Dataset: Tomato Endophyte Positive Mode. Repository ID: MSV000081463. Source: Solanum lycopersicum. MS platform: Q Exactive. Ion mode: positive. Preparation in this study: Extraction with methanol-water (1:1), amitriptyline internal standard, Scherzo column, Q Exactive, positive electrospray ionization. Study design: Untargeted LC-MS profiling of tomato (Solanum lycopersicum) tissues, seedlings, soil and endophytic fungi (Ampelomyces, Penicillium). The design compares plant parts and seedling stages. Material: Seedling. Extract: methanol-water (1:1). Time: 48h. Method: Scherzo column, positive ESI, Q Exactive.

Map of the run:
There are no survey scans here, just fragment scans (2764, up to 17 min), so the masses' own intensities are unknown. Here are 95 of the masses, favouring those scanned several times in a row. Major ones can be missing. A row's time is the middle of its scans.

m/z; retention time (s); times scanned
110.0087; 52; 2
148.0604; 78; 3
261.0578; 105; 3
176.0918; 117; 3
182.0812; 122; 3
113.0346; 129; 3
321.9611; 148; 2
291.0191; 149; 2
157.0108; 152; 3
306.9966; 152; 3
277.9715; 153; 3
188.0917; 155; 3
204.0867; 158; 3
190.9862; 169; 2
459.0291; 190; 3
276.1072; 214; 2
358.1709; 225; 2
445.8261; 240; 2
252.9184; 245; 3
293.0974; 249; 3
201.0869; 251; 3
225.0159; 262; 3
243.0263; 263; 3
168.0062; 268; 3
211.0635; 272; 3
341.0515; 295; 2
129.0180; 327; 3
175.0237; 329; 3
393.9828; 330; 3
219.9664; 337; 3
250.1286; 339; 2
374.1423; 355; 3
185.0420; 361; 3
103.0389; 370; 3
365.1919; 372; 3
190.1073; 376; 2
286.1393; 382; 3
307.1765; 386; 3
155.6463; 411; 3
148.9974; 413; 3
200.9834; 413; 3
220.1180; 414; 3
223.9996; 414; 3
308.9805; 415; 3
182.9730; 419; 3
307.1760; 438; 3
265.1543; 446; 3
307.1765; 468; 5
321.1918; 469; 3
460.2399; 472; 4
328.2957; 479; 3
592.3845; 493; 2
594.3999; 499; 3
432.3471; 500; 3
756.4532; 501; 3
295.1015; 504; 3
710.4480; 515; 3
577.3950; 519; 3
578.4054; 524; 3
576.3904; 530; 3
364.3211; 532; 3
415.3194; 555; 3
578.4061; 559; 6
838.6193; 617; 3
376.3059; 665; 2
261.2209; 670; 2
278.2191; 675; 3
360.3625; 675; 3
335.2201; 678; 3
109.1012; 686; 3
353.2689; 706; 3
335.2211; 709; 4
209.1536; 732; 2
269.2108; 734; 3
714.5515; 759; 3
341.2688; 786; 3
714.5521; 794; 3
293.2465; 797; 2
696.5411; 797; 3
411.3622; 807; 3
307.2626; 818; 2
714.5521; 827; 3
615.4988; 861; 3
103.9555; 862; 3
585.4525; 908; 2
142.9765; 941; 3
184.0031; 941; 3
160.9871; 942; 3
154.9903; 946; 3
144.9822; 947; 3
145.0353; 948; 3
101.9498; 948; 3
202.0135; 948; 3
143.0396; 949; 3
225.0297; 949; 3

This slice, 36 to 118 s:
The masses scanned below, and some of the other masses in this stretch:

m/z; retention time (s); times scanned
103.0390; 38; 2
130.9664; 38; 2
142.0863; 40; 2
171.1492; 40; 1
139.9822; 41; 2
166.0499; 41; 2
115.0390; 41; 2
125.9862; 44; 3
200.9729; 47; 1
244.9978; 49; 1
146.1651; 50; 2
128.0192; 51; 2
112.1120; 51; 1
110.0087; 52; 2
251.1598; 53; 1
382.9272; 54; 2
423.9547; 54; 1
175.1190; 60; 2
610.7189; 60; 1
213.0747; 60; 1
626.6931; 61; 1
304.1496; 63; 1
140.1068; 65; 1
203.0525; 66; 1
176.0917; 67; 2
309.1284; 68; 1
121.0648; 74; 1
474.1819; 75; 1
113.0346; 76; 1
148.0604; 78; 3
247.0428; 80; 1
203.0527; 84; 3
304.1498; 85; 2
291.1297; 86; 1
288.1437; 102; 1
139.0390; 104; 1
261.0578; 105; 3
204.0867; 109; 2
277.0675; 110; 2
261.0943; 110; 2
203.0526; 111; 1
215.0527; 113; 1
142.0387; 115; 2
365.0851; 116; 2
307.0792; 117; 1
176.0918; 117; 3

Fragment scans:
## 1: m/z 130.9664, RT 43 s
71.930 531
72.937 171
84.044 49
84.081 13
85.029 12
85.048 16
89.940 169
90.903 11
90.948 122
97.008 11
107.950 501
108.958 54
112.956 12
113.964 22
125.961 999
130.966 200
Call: Reads as inorganic or metal-containing ion.

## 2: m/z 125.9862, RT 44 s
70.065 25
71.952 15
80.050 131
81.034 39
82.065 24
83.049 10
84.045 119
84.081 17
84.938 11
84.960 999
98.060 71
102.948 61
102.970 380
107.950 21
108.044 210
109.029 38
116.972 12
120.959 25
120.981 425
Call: Reads as calcium adduct ion (CaC3H4NO2+).

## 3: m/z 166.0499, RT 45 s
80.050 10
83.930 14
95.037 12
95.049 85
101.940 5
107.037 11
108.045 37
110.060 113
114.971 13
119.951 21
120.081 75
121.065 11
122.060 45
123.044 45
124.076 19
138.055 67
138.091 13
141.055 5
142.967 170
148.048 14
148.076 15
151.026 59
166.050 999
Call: Ion C8H8NO3+, likely [M+H]+ of C8H7NO3; structure open.
Ranked candidates for C8H7NO3 [M+H]+: Coixol, COc1ccc2nc(O)oc2c1 45% | 5-methoxy-3H-1,3-benzoxazol-2-one, COc1ccc2oc(=O)[nH]c2c1 11% | not listed 44%
Peaks: 80.050 C5H6N+ | 95.049 C6H7O+ | 108.045 C6H6NO+ | 110.060 C6H8NO+ | 122.060 C7H8NO+ | 123.044 C7H7O2+ | 138.055 C7H8NO2+ | 151.026 C7H5NO3+• | 166.050 C8H8NO3+ precursor

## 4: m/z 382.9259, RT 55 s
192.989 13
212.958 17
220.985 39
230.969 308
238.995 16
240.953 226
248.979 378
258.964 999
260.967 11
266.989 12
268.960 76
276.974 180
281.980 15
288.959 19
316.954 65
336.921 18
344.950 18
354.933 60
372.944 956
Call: Reads as inorganic or metal-containing ion.

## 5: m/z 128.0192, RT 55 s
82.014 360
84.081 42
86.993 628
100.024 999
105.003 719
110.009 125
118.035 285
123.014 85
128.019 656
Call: Reads as magnesium adduct ion (MgC3H6NO3+).

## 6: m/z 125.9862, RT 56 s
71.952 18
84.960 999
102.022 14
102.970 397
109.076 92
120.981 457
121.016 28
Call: Reads as calcium adduct ion (CaC3H4NO2+).

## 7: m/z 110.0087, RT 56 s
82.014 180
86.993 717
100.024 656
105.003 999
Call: Reads as magnesium adduct ion (MgC3H4NO2+).

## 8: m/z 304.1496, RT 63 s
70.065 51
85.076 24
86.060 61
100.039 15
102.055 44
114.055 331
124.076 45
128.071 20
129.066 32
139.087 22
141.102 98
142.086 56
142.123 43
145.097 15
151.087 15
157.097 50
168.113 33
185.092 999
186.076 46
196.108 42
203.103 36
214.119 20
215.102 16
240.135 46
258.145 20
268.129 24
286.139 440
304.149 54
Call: [M+H]+ of C12H21N3O6, probably Nicotianamine, NC(CCNC(CCN1CCC1C(=O)O)C(=O)O)C(=O)O. Class: Carboxylic acids and derivatives.
Ranked candidates for C12H21N3O6 [M+H]+: Nicotianamine, NC(CCNC(CCN1CCC1C(=O)O)C(=O)O)C(=O)O 76% | not listed 24%
Peaks: 70.065 C4H8N+ | 86.060 C4H8NO+ | 102.055 C4H8NO2+ | 114.055 C5H8NO2+ (*CN1CCC1C(=O)O) | 124.076 C7H10NO+ | 141.102 C7H13N2O+ | 142.086 C7H12NO2+ | 142.123 C8H16NO+ | 157.097 C7H13N2O2+ | 185.092 C8H13N2O3+ | 186.076 C8H12NO4+ (*C(CCN1CCC1C(=O)O)C(=O)O) | 196.108 C9H14N3O2+ | 240.135 C11H18N3O3+ | 286.139 C12H20N3O5+ | 304.149 C12H22N3O6+ precursor

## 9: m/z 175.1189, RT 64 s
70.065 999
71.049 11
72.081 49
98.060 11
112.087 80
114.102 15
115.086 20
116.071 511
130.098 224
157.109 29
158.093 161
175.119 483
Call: [M+H]+ of C6H14N4O2, probably Arginine, NC(N)=NCCCC(N)C(=O)O. Class: Carboxylic acids and derivatives.
Ranked candidates for C6H14N4O2 [M+H]+: Arginine, NC(N)=NCCCC(N)C(=O)O 84% | not listed 16%
Peaks: 70.065 C4H8N+ | 72.081 C4H10N+ | 112.087 C5H10N3+ | 116.071 C5H10NO2+ (*CCCC(N)C(=O)O) | 130.098 C5H12N3O+ | 158.093 C6H12N3O2+ | 175.119 C6H15N4O2+ precursor

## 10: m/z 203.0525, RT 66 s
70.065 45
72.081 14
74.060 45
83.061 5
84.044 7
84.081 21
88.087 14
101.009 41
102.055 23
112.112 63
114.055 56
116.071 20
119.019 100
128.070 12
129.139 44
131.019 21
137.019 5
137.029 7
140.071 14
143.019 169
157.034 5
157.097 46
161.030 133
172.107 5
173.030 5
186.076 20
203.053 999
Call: Not annotated.

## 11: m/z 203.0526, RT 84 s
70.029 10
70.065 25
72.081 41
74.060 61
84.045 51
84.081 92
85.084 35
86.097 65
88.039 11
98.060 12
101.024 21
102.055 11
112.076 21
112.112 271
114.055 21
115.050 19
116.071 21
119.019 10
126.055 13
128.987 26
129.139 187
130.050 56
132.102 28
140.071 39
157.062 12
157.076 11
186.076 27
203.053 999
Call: Small ions: 130.050 C5H8NO3+, 84.045 C4H6NO+.

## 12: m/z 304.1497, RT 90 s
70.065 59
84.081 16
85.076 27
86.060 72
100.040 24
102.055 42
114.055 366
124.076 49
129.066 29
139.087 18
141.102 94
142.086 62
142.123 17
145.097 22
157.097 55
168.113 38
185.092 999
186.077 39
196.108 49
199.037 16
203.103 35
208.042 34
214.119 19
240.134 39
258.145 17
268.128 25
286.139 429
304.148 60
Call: [M+H]+ of C12H21N3O6, probably Nicotianamine, NC(CCNC(CCN1CCC1C(=O)O)C(=O)O)C(=O)O. Class: Carboxylic acids and derivatives.
Ranked candidates for C12H21N3O6 [M+H]+: Nicotianamine, NC(CCNC(CCN1CCC1C(=O)O)C(=O)O)C(=O)O 75% | not listed 25%
Peaks: 70.065 C4H8N+ | 86.060 C4H8NO+ | 102.055 C4H8NO2+ | 114.055 C5H8NO2+ (*CN1CCC1C(=O)O) | 124.076 C7H10NO+ | 141.102 C7H13N2O+ | 142.086 C7H12NO2+ | 157.097 C7H13N2O2+ | 185.092 C8H13N2O3+ | 196.108 C9H14N3O2+ | 286.139 C12H20N3O5+ | 304.148 C12H22N3O6+ precursor

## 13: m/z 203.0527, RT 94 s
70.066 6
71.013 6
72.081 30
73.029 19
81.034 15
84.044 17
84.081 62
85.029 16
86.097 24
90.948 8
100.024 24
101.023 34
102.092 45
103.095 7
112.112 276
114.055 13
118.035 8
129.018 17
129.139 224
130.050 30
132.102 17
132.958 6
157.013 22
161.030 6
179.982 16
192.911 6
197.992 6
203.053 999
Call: Small ions: 130.050 C5H8NO3+, 84.044 C4H6NO+, 73.029 C3H5O2+.

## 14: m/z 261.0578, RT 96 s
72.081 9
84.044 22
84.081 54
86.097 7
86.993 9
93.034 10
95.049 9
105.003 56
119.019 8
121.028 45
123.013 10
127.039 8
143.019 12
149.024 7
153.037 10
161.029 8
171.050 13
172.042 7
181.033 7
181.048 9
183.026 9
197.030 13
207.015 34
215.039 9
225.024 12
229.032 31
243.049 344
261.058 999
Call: Neutral losses: H2O to 243.049. Small ions: 84.044 C4H6NO+.

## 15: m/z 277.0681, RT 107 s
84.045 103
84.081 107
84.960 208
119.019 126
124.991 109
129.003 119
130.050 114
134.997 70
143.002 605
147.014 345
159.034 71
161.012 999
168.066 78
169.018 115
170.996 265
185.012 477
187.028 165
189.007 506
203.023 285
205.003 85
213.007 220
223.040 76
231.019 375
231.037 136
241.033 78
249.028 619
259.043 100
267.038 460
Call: Reads as calcium adduct ion (CaC6H18N2O6Na+).

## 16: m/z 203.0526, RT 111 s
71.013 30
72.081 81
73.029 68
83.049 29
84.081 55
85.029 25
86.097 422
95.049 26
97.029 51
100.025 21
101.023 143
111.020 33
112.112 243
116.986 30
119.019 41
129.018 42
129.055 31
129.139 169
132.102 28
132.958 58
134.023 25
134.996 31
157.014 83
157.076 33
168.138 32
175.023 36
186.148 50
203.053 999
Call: Small ions: 157.076 C10H9N2+, 157.014 C6H5O5+, 73.029 C3H5O2+.

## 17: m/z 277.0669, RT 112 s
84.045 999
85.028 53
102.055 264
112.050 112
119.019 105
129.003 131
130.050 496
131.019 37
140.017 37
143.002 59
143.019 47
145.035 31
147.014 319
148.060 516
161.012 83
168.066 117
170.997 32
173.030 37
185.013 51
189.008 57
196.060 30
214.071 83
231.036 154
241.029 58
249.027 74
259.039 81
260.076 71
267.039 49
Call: Small ions: 130.050 C5H8NO3+, 112.050 C4H6N3O+, 102.055 C4H8NO2+, 85.028 C4H5O2+, 84.045 C4H6NO+. Tentative formulas, best first: C9H13N2O8+, score 0.28.

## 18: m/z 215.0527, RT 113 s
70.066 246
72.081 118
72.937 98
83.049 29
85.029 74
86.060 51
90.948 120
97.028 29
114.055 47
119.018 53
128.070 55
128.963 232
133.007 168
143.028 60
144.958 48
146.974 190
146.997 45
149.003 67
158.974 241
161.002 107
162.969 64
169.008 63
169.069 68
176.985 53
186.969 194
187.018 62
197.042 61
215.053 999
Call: Neutral losses: H2O to 197.042. Small ions: 85.029 C4H5O2+, 83.049 C5H7O+.

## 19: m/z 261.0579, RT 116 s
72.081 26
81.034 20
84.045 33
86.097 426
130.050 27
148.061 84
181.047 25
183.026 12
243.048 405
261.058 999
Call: Neutral losses: H2O to 243.048. Small ions: 130.050 C5H8NO3+, 84.045 C4H6NO+.

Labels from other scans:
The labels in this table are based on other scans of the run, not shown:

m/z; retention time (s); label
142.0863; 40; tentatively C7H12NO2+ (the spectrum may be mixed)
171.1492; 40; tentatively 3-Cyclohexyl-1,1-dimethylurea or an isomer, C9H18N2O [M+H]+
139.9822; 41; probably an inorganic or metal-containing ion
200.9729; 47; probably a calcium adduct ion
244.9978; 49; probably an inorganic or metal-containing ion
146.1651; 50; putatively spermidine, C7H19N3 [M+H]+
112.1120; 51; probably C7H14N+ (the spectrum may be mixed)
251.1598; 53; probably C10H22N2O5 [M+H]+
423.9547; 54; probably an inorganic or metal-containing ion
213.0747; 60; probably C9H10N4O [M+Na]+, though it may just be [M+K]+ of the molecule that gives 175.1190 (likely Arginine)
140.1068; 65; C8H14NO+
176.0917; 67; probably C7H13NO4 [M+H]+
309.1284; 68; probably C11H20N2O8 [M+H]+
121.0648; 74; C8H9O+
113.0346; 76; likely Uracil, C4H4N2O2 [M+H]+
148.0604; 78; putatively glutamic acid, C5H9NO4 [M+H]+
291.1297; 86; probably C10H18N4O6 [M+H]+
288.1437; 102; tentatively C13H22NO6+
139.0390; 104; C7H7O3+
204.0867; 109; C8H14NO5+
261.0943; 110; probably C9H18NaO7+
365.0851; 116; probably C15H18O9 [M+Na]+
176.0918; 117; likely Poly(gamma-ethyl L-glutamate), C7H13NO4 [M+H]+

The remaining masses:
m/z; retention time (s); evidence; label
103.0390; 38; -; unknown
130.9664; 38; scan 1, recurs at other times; probably an inorganic or metal-containing ion (perhaps background, or a peak's tail)
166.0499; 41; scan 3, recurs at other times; probably C8H7NO3 [M+H]+ (perhaps background, or a peak's tail)
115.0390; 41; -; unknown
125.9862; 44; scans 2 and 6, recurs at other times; probably a calcium adduct ion (perhaps background, or a peak's tail)
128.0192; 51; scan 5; probably a magnesium adduct ion
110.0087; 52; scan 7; probably a magnesium adduct ion
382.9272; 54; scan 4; probably an inorganic or metal-containing ion
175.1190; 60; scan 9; likely Arginine, C6H14N4O2 [M+H]+
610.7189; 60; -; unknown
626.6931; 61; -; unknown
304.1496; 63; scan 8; likely Nicotianamine, C12H21N3O6 [M+H]+
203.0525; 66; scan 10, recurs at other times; unknown (perhaps background, or a peak's tail)
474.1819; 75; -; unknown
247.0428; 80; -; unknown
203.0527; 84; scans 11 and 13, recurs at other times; unknown (perhaps background, or a peak's tail)
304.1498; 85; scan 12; likely Nicotianamine, C12H21N3O6 [M+H]+
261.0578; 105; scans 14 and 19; unknown
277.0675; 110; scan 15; probably a calcium adduct ion
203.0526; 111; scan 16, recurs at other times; unknown (perhaps background, or a peak's tail)
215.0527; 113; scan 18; unknown
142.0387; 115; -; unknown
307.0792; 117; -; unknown